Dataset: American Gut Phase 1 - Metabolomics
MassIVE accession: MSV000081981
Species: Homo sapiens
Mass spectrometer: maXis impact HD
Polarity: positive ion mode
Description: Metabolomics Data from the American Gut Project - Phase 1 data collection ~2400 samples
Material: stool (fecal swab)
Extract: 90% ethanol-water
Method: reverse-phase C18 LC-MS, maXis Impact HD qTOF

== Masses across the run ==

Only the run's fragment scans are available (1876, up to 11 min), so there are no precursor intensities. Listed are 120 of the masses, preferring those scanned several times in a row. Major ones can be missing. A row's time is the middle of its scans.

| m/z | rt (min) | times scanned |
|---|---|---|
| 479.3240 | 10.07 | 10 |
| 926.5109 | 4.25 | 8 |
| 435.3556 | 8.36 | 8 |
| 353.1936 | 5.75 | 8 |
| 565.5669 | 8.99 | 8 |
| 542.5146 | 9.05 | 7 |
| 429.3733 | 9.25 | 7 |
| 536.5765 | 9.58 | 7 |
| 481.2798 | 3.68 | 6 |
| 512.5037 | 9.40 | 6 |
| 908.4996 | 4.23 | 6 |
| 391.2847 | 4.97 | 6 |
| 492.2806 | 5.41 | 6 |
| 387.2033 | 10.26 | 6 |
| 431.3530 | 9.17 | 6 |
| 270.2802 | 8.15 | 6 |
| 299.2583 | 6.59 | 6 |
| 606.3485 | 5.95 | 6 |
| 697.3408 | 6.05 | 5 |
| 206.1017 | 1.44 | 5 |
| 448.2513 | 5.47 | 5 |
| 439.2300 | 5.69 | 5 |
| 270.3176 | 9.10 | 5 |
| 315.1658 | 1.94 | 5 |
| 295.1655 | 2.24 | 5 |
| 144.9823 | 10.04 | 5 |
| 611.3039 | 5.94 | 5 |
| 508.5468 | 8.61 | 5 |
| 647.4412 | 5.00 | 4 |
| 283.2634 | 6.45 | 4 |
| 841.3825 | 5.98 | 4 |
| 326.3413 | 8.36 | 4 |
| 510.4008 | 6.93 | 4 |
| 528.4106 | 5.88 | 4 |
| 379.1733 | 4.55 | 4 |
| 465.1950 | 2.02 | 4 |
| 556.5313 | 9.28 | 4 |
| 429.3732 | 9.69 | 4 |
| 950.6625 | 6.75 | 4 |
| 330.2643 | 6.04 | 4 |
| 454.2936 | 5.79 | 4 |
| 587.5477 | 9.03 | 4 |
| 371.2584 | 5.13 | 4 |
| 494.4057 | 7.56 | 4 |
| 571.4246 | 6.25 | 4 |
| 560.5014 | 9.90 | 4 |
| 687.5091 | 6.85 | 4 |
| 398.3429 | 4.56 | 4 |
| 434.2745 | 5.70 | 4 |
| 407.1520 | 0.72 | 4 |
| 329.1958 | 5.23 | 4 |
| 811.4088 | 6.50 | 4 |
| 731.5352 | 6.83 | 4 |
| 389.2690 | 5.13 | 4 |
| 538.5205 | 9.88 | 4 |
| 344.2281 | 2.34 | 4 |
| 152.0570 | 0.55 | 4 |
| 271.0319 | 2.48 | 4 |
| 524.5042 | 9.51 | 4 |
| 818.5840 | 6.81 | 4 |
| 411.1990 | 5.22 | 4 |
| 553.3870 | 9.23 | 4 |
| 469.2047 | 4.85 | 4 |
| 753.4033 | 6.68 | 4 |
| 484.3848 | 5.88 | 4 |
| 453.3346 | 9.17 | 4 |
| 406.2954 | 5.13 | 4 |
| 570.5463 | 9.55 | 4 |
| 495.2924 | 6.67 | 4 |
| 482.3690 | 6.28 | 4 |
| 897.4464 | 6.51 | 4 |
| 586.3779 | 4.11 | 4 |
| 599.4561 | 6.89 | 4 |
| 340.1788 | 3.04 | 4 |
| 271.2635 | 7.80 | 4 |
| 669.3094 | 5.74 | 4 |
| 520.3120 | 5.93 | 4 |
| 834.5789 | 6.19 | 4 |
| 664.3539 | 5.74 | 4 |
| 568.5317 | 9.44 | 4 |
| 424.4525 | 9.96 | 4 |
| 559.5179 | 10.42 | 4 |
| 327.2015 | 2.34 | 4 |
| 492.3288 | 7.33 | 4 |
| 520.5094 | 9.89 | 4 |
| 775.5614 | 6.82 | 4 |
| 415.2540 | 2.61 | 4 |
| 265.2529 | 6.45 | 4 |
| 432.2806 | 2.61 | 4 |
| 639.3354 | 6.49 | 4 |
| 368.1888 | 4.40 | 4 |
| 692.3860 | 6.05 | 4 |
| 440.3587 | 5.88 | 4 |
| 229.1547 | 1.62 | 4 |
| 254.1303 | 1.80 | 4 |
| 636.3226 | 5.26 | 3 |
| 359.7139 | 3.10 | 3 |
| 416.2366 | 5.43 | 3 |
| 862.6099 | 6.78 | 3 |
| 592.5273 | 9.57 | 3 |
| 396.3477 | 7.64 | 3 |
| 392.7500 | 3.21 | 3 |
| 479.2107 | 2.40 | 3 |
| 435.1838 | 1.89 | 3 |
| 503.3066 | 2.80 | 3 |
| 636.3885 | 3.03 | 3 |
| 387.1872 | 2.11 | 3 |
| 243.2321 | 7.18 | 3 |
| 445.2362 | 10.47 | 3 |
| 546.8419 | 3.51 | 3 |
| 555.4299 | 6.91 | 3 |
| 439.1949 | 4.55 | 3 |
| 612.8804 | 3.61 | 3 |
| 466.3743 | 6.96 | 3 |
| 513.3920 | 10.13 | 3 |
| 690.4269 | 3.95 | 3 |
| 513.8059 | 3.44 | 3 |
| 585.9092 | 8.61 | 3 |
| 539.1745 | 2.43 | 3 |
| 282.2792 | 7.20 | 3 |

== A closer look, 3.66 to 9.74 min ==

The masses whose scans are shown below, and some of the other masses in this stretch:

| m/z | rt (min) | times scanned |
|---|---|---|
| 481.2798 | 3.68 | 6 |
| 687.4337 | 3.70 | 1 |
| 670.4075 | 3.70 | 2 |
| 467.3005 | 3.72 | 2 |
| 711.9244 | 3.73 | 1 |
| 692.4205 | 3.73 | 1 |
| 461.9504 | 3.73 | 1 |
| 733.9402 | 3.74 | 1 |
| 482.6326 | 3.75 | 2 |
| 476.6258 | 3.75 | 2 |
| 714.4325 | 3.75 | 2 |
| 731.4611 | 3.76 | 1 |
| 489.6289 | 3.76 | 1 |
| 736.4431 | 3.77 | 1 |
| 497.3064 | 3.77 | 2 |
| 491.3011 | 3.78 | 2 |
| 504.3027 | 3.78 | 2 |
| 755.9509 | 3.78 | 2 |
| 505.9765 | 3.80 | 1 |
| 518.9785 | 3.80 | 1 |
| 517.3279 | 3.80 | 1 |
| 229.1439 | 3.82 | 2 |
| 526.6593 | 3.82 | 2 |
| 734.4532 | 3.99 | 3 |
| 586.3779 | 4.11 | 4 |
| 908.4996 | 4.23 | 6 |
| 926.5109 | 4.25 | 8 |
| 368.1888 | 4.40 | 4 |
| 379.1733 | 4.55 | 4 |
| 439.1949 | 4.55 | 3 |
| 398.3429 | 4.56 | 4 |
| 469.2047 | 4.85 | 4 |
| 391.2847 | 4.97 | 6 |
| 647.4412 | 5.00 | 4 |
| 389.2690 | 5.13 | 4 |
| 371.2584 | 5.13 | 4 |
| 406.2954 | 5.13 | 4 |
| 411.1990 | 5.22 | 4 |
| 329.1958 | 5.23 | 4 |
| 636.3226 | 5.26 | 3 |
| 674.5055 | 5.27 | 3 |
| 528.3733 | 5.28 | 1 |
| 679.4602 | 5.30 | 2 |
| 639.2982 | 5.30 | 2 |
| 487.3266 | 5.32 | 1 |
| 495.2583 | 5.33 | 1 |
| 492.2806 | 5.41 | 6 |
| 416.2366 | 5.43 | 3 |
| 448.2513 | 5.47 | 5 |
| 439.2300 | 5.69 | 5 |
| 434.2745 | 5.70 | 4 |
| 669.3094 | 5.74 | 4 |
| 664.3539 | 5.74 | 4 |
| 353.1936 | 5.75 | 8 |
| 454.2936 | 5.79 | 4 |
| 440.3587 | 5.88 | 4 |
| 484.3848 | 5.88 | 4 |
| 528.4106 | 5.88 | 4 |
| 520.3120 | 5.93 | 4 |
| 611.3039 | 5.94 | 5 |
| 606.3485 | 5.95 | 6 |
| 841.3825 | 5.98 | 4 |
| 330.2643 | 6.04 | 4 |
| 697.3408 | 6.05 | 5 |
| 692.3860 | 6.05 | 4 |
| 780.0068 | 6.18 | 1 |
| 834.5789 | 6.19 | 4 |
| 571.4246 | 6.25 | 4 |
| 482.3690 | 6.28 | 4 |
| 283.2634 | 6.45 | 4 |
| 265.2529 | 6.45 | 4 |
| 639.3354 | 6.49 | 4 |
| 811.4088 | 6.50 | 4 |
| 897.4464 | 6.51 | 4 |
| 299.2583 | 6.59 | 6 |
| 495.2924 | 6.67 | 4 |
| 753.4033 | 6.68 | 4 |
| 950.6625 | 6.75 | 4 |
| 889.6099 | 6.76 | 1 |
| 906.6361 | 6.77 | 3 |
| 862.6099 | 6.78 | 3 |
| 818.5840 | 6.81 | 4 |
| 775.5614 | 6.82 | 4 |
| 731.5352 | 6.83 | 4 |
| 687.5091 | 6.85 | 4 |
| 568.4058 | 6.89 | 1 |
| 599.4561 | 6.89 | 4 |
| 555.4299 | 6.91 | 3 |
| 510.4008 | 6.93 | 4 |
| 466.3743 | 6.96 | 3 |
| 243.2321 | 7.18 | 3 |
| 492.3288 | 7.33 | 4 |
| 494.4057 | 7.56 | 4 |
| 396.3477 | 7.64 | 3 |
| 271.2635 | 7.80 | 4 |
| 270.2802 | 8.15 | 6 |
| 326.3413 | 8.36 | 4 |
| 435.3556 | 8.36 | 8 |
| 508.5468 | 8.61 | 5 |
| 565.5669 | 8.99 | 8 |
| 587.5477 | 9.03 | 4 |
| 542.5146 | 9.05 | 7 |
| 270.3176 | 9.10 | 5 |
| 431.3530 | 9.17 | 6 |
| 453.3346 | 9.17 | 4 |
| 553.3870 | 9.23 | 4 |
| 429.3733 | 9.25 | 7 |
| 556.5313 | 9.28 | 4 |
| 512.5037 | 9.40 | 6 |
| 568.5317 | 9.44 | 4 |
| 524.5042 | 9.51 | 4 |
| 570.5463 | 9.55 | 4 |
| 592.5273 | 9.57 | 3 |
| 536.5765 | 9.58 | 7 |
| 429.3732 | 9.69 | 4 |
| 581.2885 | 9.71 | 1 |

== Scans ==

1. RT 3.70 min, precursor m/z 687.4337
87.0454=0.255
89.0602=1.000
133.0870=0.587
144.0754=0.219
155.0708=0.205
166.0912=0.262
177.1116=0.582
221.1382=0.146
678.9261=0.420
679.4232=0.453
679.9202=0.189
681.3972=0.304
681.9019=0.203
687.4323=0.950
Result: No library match. No formula scored well. By mass alone: 155.0708 C8H11O3+, 89.0602 C4H9O2+.

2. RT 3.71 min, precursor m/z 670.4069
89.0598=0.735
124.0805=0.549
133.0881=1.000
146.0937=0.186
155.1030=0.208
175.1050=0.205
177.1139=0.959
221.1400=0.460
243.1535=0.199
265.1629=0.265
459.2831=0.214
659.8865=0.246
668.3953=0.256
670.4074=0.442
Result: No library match. No formula scored well. By mass alone: 89.0598 C4H9O2+.

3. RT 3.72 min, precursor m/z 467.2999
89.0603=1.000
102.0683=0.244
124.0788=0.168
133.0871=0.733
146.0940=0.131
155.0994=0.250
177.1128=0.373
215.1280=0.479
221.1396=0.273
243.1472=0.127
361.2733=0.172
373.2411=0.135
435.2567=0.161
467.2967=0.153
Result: Ion formula probably C26H43O7+. Confidence 0.65.
Peak assignments: 215.1280 C11H19O4+; 361.2733 C23H37O3+; 467.2967 C26H43O7+ (precursor)

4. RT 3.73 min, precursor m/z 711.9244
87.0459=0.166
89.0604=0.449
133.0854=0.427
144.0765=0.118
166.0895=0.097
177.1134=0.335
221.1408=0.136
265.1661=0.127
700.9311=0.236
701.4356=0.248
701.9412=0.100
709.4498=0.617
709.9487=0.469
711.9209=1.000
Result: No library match. No formula scored well. By mass alone: 144.0765 C5H10N3O2+, 89.0604 C4H9O2+.

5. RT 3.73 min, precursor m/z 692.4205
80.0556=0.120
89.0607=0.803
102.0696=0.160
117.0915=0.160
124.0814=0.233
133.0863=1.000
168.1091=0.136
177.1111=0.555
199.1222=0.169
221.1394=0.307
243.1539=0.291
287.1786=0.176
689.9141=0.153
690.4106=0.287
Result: Ion formula probably C34H62NO13+. A better scan would help confirm this.

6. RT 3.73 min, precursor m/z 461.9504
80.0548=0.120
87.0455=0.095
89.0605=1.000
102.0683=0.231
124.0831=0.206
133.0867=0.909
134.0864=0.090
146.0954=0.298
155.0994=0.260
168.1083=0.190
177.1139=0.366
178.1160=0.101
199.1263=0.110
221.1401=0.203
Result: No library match. No formula scored well.

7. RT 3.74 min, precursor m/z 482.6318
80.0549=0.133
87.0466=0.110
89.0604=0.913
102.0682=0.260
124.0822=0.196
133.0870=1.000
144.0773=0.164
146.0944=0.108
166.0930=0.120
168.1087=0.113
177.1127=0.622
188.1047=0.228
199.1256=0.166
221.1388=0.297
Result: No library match. No formula scored well. By mass alone: 144.0773 C5H10N3O2+, 89.0604 C4H9O2+.

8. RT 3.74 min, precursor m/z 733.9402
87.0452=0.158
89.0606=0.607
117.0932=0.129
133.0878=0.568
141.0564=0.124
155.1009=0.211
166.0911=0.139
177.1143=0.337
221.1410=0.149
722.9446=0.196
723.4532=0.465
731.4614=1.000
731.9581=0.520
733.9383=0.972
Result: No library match. No formula scored well.

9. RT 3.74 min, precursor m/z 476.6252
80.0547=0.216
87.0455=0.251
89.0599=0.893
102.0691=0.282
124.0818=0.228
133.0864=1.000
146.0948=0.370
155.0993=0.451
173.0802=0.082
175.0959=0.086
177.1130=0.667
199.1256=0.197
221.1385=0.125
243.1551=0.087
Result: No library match. No formula scored well. By mass alone: 89.0599 C4H9O2+.

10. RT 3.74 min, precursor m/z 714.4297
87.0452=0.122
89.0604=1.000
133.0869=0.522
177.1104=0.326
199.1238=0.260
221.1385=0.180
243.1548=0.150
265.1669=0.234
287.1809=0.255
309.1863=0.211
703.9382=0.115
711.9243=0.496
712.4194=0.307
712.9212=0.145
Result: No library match. No formula scored well. By mass alone: 89.0604 C4H9O2+.

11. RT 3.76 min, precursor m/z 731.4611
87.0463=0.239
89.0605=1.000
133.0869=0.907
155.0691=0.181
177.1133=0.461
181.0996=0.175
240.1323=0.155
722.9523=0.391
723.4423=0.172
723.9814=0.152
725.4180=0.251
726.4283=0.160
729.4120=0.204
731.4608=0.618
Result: Ion formula probably C38H67O13+. A better scan would help confirm this.

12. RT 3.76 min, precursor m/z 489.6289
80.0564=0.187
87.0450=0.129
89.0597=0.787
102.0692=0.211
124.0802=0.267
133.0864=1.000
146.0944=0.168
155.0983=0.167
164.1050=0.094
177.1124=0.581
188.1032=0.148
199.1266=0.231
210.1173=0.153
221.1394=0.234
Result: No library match. No formula scored well. By mass alone: 89.0597 C4H9O2+.

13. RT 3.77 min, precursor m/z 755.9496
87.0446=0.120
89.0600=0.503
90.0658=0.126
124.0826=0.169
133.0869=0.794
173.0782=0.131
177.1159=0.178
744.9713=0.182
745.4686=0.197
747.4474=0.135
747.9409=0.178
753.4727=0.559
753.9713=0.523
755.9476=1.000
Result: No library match. No formula scored well. By mass alone: 89.0600 C4H9O2+, 87.0446 C4H7O2+.

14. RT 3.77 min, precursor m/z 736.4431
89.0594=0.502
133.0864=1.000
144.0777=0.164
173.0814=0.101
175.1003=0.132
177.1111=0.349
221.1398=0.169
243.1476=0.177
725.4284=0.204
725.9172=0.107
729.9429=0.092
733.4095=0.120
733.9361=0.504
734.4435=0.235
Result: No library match. No formula scored well. By mass alone: 173.0814 C8H13O4+, 89.0594 C4H9O2+.

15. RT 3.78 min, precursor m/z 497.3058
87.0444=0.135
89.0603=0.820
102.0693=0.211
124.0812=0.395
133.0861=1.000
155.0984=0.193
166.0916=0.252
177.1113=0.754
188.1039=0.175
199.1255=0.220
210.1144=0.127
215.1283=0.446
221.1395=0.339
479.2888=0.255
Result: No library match. No formula scored well. By mass alone: 89.0603 C4H9O2+, 87.0444 C4H7O2+.

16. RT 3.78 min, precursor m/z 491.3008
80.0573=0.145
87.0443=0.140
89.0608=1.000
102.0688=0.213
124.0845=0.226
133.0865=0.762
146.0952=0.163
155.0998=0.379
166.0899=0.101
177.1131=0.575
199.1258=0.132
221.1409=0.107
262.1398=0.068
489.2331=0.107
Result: Ion formula probably C28H43O7+. Another ion of the same compound would help confirm this. Confidence 0.68.
Peak assignments: 87.0443 C4H7O2+

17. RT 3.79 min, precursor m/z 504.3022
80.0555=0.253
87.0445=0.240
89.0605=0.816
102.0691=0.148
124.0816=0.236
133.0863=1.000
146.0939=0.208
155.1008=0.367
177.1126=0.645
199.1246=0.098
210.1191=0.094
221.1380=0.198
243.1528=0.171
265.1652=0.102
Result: Ion formula probably C21H46NO12+. A better scan would help confirm this. Confidence 0.80.
Peak assignments: 87.0445 C4H7O2+; 89.0605 C4H9O2+; 177.1126 C8H17O4+; 221.1380 C10H21O5+; 265.1652 C12H25O6+

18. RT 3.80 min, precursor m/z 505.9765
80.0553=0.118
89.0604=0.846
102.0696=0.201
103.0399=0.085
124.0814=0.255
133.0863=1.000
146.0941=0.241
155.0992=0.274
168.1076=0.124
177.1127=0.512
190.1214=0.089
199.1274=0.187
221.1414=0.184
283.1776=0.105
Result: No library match. No formula scored well. By mass alone: 89.0604 C4H9O2+.

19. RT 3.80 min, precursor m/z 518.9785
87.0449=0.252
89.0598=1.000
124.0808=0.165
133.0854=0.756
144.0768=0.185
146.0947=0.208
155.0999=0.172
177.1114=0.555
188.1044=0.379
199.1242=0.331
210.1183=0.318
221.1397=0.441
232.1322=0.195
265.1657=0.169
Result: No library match. No formula scored well. By mass alone: 144.0768 C5H10N3O2+, 89.0598 C4H9O2+.

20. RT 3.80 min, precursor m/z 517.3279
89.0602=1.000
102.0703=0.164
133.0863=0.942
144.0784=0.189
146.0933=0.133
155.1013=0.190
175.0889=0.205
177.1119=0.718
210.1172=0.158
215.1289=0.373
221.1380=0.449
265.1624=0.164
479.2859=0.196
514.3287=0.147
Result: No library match. No formula scored well. By mass alone: 89.0602 C4H9O2+.

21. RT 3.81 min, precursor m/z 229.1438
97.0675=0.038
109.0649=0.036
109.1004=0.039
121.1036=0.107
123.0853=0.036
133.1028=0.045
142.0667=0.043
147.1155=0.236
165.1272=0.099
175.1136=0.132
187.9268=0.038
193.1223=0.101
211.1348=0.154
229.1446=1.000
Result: Ion C12H21O4+, likely [M+H]+ of C12H20O4; structure open.

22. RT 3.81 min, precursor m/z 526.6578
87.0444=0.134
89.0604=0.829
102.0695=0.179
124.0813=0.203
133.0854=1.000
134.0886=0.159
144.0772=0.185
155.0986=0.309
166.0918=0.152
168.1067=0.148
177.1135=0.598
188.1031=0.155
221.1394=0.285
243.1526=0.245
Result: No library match. No formula scored well. By mass alone: 144.0772 C5H10N3O2+, 89.0604 C4H9O2+, 87.0444 C4H7O2+.

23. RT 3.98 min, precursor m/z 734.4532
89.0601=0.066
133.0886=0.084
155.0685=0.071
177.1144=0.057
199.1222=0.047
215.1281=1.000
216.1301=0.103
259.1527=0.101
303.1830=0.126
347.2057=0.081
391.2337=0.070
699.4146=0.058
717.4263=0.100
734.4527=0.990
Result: Ion C33H68NO16+, likely [M+NH4]+ of C33H64O16; structure open. Confidence 0.90.
Possible structures for C33H64O16 [M+NH4]+ (probability): O=C(O)CCCCCCCC(=O)OCCOCCOCCOCCOCCOCCOCCOCCOCCOCCOCCOCCO (in silico), p=0.19; something else, p=0.81
Peak assignments: 89.0601 C4H9O2+; 215.1281 C11H19O4+; 303.1830 C18H25NO3+•; 391.2337 C19H35O8+; 717.4263 C33H65O16+ (loss of NH3); 734.4527 C33H68NO16+ (precursor)

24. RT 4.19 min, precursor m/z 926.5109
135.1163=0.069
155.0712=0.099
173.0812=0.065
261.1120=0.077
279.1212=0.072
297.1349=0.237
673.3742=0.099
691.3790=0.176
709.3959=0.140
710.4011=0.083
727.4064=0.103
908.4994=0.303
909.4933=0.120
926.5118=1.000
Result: Nystatin, CC1C=CC=CCCC=CC=CC=CC=CC(OC2OC(C)C(O)C(N)C2O)CC2OC(O)(CC(O)C(O)CCC(O)CC(O)CC(O)CC(=O)OC(C)C(C)C1O)CC(O)C2C(=O)O or a close isomer (C47H75NO17, [M+H]+). Confidence 1.00. Class: Organooxygen compounds.
Possible structures for C47H75NO17 [M+H]+ (probability): Nystatin, CC1C=CC=CCCC=CC=CC=CC=CC(OC2OC(C)C(O)C(N)C2O)CC2OC(O)(CC(O)C(O)CCC(O)CC(O)CC(O)CC(=O)OC(C)C(C)C1O)CC(O)C2C(=O)O, p=0.29; Amphotericin A, CC1C=CC=CCCC=CC=CC=CC=CC(OC2OC(C)C(O)C(N)C2O)CC2OC(O)(CC(O)CC(O)C(O)CCC(O)CC(O)CC(=O)OC(C)C(C)C1O)CC(O)C2C(=O)O, p=0.13; CC1C=CC=CC=CC=CC=CC=CC=CC(OC2OC(C)C(O)C(N)C2O)CC2OC(O)(CC(O)CC(O)C(O)CCC(O)CC(O)CC(=O)OC(C)C(C)C1O)CC(O)C2C(O)O, p=0.12; CC1C=CC=CC=CC=CC=CC=CC=CC(OC2OC(C)C(O)C(N)C2O)CC2OC(O)(CC(O)CC(O)C(O)CCC(O)CC(O)CC(O)OC(C)C(C)C1O)CC(O)C2C(=O)O, p=0.11; CC(O)C(C)C1OC(=O)CC(O)CC(O)CC(O)CCC(O)C(O)CC2(O)CC(O)C(C(=O)O)C(CC(OC3OC(C)C(O)C(N)C3O)C=CC=CC=CC=CCCC=CC=CC1C)O2, p=0.07; something else, p=0.28
Peak assignments: 135.1163 C10H15+; 155.0712 C8H11O3+; 173.0812 C8H13O4+; 261.1120 C15H17O4+; 297.1349 C15H21O6+; 691.3790 C33H57NO14+•; 908.4994 C47H74NO16+ (loss of H2O); 926.5118 C47H76NO17+ (precursor)

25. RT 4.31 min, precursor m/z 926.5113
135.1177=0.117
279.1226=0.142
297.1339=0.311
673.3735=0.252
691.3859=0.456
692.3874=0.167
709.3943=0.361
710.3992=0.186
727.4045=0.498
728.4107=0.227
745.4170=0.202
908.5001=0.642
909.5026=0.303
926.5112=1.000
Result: Formula C47H75NO17, ion [M+H]+. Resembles Nystatin (CC1C=CC=CCCC=CC=CC=CC=CC(OC2OC(C)C(O)C(N)C2O)CC2OC(O)(CC(O)C(O)CCC(O)CC(O)CC(O)CC(=O)OC(C)C(C)C1O)CC(O)C2C(=O)O) but not peak for peak; possibly an isomer. (Organic oxygen compounds / Organooxygen compounds).
Peak assignments: 135.1177 C10H15+; 279.1226 C15H19O5+; 297.1339 C15H21O6+; 710.3992 C33H60NO15+; 745.4170 C41H61O12+; 908.5001 C47H74NO16+ (loss of H2O); 926.5112 C47H76NO17+ (precursor)

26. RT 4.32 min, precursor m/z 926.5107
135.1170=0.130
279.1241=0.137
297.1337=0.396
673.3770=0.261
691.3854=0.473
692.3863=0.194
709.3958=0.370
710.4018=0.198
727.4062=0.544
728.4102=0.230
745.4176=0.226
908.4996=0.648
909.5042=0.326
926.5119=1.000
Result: C47H75NO17, [M+H]+: Nystatin or an isomer (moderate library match). O=C1CC(O)CC(O)CC(O)CCC(O)C(O)CC2(O)CC(O)C(C(=O)O)C(CC(OC3OC(C)C(O)C(N)C3O)C=CC=CC=CC=CCCC=CC=CC(C)C(O)C(C)C(C)O1)O2. (Organic oxygen compounds / Organooxygen compounds).
Peak assignments: 135.1170 C10H15+; 279.1241 C15H19O5+; 297.1337 C15H21O6+; 745.4176 C41H61O12+; 908.4996 C47H74NO16+ (loss of H2O); 926.5119 C47H76NO17+ (precursor)

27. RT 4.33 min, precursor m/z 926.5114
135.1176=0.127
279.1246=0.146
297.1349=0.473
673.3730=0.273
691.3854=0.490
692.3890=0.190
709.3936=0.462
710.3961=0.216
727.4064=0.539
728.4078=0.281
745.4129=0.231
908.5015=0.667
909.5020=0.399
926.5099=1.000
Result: Level 3: C47H75NO17 | [M+H]+ | Nystatin or isomer | CC1C=CC=CCCC=CC=CC=CC=CC(OC2OC(C)C(O)C(N)C2O)CC2OC(O)(CC(O)C(O)CCC(O)CC(O)CC(O)CC(=O)OC(C)C(C)C1O)CC(O)C2C(=O)O. Class: Organic oxygen compounds / Organooxygen compounds.
Peak assignments: 135.1176 C10H15+; 297.1349 C15H21O6+; 728.4078 C33H62NO16+; 908.5015 C47H74NO16+ (loss of H2O); 926.5099 C47H76NO17+ (precursor)

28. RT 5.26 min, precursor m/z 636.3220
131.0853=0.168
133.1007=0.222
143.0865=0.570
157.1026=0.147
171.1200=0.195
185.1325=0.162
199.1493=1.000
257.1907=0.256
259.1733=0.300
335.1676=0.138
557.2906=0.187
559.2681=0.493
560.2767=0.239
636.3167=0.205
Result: Ion formula probably C29H50NO14+. Another ion of the same compound would help confirm this. Confidence 0.68.
Peak assignments: 131.0853 C10H11+; 143.0865 C11H11+; 185.1325 C14H17+; 199.1493 C15H19+; 257.1907 C18H25O+; 335.1676 C25H21N+•; 636.3167 C29H50NO14+ (precursor)

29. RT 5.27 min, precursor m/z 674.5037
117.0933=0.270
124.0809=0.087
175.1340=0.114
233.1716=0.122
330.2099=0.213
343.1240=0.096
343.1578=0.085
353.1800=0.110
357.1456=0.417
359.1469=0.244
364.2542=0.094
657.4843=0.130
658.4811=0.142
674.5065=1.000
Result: Ion formula probably C33H72NO12+. A better scan would help confirm this.

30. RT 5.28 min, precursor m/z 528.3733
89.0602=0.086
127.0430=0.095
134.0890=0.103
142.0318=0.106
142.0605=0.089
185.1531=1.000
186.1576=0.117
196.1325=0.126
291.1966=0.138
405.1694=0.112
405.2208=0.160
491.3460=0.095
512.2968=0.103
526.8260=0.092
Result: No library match. No formula scored well. By mass alone: 89.0602 C4H9O2+.

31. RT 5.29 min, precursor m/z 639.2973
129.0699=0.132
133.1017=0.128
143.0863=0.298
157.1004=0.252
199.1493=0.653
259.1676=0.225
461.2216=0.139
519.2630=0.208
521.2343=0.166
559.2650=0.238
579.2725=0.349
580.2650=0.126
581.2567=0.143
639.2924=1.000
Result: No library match. No formula scored well. By mass alone: 143.0863 C11H11+, 129.0699 C10H9+.

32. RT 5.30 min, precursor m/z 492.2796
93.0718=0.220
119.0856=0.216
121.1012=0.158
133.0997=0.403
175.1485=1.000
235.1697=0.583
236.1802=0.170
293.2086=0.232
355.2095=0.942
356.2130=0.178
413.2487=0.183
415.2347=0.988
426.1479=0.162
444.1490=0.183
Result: Ion formula probably C23H42NO10+. A better scan would help confirm this.

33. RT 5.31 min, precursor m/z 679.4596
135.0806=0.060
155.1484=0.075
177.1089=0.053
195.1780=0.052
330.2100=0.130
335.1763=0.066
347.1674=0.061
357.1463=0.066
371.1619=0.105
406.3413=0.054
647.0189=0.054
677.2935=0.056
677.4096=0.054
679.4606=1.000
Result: Ion formula probably C33H68NaO12+. Another ion of the same compound would help confirm this.

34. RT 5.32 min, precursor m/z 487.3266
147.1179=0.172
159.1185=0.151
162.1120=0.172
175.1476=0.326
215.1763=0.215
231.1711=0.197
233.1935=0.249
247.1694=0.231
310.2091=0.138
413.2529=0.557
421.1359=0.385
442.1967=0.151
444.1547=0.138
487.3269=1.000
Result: Ion formula probably C26H47O8+.

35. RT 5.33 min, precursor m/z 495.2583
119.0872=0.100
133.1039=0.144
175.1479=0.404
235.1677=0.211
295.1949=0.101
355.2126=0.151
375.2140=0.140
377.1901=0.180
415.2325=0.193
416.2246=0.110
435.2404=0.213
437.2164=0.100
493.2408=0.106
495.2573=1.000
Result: Ion formula probably C24H40NaO9+. A better scan would help confirm this.

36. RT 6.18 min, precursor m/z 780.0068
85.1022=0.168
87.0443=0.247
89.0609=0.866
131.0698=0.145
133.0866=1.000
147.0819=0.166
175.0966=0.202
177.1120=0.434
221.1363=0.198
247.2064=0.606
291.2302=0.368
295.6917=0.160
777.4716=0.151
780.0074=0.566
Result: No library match. No formula scored well. By mass alone: 87.0443 C4H7O2+.

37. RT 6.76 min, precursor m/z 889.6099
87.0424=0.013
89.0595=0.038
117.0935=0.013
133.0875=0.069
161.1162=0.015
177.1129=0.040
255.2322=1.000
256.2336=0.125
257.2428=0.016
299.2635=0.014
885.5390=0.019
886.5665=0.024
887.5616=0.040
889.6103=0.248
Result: The ion is C44H89O17+. Another ion of the same compound would help confirm this. Confidence 0.91.
Peak assignments: 255.2322 C16H31O2+; 889.6103 C44H89O17+ (precursor)

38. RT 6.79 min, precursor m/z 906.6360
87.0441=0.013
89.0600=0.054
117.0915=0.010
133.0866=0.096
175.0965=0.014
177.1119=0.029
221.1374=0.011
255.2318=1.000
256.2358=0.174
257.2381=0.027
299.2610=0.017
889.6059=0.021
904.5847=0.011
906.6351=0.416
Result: Likely CCCCCCCCCCCCCC(=O)OCCOCCOCCOCCOCCOCCOCCOCCOCCOCCOCCOCCOCCOCCOCCO or a close isomer (C44H88O17, [M+NH4]+). Confidence 0.78. Class: Fatty Acyls.
Peak assignments: 89.0600 C4H9O2+; 255.2318 C16H31O2+; 906.6351 C44H92NO17+ (precursor)

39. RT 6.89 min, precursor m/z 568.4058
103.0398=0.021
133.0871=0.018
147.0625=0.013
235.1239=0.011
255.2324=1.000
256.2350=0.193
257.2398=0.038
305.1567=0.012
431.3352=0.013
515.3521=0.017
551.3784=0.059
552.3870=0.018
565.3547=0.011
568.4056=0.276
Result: Ion C28H58NO10+, likely [M+NH4]+ of C28H54O10; structure open. Another ion of the same compound would help confirm this. Confidence 0.85.
Peak assignments: 255.2324 C16H31O2+; 551.3784 C28H55O10+ (loss of NH3); 568.4056 C28H58NO10+ (precursor)

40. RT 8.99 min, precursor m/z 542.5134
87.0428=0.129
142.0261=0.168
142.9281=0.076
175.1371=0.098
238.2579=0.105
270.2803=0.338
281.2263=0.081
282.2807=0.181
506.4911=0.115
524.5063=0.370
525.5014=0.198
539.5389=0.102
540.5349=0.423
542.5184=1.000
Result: The ion is C33H68NO4+. A better scan would help confirm this.

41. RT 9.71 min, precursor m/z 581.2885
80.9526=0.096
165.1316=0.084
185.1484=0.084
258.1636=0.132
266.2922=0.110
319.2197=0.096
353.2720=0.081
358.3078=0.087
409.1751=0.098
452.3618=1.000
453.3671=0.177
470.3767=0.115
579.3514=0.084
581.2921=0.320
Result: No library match. No formula scored well.

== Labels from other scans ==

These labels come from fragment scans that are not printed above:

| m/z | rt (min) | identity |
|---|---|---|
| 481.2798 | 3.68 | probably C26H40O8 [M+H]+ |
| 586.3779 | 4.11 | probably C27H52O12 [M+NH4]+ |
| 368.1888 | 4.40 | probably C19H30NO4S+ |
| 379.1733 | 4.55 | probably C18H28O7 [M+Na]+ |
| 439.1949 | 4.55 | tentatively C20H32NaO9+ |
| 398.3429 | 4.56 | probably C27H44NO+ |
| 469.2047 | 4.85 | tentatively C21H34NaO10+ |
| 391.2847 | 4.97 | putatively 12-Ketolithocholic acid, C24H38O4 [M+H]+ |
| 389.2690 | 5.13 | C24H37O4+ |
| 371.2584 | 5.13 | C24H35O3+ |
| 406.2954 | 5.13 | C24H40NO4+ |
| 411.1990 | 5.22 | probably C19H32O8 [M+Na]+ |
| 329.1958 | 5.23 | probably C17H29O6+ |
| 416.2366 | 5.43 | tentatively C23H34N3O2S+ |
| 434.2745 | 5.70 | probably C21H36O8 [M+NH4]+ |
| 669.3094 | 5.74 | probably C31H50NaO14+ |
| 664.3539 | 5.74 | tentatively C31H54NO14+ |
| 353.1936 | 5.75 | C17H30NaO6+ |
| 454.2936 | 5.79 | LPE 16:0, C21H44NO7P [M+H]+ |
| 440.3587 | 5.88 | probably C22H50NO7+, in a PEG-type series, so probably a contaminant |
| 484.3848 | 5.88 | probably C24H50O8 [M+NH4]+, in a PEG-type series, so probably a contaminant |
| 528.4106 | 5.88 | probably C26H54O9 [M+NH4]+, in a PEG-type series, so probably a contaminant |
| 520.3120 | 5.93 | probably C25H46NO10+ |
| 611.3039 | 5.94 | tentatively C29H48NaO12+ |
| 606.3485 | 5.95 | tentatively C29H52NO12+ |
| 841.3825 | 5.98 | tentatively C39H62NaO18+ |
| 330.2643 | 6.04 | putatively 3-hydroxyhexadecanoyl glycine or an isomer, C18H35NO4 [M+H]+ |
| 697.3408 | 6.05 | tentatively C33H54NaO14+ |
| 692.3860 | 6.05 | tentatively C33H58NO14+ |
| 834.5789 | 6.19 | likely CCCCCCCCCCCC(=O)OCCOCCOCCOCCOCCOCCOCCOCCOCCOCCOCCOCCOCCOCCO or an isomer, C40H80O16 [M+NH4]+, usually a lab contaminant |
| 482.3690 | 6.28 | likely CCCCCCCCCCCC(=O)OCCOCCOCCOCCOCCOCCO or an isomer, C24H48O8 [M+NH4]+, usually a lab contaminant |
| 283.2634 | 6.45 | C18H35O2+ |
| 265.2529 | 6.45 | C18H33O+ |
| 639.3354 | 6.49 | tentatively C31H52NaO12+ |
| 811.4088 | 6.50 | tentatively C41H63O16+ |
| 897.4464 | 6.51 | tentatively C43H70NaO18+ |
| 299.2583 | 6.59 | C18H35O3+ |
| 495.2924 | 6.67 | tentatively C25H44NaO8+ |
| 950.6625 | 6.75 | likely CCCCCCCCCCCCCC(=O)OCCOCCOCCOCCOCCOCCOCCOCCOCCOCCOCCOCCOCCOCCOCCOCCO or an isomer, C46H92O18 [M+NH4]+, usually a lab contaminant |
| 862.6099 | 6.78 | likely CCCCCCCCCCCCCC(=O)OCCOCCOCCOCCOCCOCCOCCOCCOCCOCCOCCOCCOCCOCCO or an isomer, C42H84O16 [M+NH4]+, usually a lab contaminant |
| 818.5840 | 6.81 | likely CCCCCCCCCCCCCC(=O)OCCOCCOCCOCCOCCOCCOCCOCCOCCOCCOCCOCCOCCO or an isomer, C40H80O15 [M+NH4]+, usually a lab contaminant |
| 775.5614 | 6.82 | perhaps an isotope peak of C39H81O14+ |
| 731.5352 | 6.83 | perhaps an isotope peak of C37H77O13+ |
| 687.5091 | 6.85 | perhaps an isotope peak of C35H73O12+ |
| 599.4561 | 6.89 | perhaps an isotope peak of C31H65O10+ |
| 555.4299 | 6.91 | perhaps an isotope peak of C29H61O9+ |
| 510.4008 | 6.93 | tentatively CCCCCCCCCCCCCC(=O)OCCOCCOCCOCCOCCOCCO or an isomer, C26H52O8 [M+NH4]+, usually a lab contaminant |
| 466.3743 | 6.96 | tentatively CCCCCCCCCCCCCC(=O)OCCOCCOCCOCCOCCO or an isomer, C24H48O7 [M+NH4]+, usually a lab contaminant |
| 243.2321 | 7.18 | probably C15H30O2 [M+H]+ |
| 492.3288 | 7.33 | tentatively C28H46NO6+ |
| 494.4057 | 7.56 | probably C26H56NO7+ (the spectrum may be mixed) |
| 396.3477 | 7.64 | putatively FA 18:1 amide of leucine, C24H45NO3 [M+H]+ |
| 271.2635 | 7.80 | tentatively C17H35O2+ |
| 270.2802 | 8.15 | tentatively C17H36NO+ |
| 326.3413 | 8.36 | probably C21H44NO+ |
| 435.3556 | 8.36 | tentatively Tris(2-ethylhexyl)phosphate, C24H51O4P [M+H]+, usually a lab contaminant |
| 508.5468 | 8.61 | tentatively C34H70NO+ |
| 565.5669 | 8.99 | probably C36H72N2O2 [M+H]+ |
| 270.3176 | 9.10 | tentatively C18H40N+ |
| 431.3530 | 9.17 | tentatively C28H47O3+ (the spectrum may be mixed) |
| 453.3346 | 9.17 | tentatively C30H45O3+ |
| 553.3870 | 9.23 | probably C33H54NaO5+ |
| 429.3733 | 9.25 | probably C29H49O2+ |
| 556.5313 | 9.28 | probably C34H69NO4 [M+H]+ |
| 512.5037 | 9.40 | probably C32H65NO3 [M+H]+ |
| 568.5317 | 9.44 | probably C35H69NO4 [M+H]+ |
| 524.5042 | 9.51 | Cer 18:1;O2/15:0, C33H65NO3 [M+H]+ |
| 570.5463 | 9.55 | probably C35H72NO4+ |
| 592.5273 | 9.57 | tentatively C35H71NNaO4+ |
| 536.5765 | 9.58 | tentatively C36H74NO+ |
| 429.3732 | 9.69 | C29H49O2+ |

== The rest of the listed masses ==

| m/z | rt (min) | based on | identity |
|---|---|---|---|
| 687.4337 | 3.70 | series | likely a PEG-type polymer or detergent, in a series with steps of C2H4O |
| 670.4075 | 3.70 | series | likely a PEG-type polymer or detergent, in a series with steps of C2H4O |
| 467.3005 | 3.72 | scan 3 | tentatively C26H43O7+ |
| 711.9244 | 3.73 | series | likely a PEG-type polymer or detergent, in a series with steps of C2H4O |
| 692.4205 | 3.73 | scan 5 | tentatively C34H62NO13+, in a PEG-type series, so probably a contaminant |
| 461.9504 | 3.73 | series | likely a PEG-type polymer or detergent, in a series with steps of C2H4O |
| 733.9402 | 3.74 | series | likely a PEG-type polymer or detergent, in a series with steps of C2H4O |
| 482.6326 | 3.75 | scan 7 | unassigned |
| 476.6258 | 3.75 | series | likely a PEG-type polymer or detergent, in a series with steps of C2H4O |
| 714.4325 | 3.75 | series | likely a PEG-type polymer or detergent, in a series with steps of C2H4O |
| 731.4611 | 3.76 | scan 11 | tentatively C38H67O13+, in a PEG-type series, so probably a contaminant |
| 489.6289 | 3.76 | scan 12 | unassigned |
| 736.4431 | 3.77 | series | likely a PEG-type polymer or detergent, in a series with steps of C2H4O |
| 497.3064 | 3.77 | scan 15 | unassigned |
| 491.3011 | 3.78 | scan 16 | tentatively C28H43O7+, in a PEG-type series, so probably a contaminant |
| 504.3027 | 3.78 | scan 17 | tentatively C21H46NO12+ |
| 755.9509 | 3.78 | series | likely a PEG-type polymer or detergent, in a series with steps of C2H4O |
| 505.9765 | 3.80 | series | likely a PEG-type polymer or detergent, in a series with steps of C2H4O |
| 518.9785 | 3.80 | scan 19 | unassigned |
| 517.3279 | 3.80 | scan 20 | unassigned |
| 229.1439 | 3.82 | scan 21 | probably C12H20O4 [M+H]+ |
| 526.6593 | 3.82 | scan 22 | unassigned |
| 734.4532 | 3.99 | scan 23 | probably C33H64O16 [M+NH4]+, in a PEG-type series, so probably a contaminant |
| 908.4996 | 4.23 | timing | probably [M+H-H2O]+ of the molecule that gives 926.5109 (Nystatin or an isomer) |
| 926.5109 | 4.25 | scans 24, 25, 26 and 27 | Nystatin or an isomer, C47H75NO17 [M+H]+ |
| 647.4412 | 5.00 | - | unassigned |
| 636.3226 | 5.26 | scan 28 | tentatively C29H50NO14+ |
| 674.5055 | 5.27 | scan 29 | tentatively C33H72NO12+ |
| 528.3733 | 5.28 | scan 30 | unassigned |
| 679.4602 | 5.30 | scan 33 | tentatively C33H68NaO12+ |
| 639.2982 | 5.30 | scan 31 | unassigned |
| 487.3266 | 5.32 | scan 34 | tentatively C26H47O8+ |
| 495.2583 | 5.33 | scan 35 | tentatively C24H40NaO9+ |
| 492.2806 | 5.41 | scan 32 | tentatively C23H42NO10+ |
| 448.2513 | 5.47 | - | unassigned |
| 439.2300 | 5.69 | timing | probably [M+Na]+ of the molecule that gives 434.2745 (C21H36O8) |
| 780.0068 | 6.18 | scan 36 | unassigned |
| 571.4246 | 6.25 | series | likely a PEG-type polymer or detergent, in a series with steps of C2H4O |
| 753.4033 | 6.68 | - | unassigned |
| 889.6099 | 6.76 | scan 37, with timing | probably [M+H]+ of the molecule that gives 906.6361 (C44H88O17), usually a lab contaminant |
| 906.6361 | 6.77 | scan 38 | likely CCCCCCCCCCCCCC(=O)OCCOCCOCCOCCOCCOCCOCCOCCOCCOCCOCCOCCOCCOCCOCCO or an isomer, C44H88O17 [M+NH4]+, usually a lab contaminant |
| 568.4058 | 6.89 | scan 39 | probably C28H54O10 [M+NH4]+ |
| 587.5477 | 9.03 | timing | probably [M+Na]+ of the molecule that gives 565.5669 (C36H72N2O2) |
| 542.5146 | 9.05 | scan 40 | probably C33H68NO4+ |
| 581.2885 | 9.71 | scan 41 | unassigned |

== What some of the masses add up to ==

- At 4.25 min, 2 masses probably come from one molecule, Nystatin or an isomer (C47H75NO17): 926.5109 [M+H]+ and 908.4996 [M+H-H2O]+.
- At 5.70 min, 2 masses probably come from one molecule, C21H36O8: 434.2745 [M+NH4]+ and 439.2300 [M+Na]+.
- At 6.77 min, 2 masses probably come from one molecule, likely CCCCCCCCCCCCCC(=O)OCCOCCOCCOCCOCCOCCOCCOCCOCCOCCOCCOCCOCCOCCOCCO or an isomer (C44H88O17), usually a lab contaminant: 906.6361 [M+NH4]+ and 889.6099 [M+H]+.
- At 8.99 min, 2 masses probably come from one molecule, C36H72N2O2: 565.5669 [M+H]+ and 587.5477 [M+Na]+.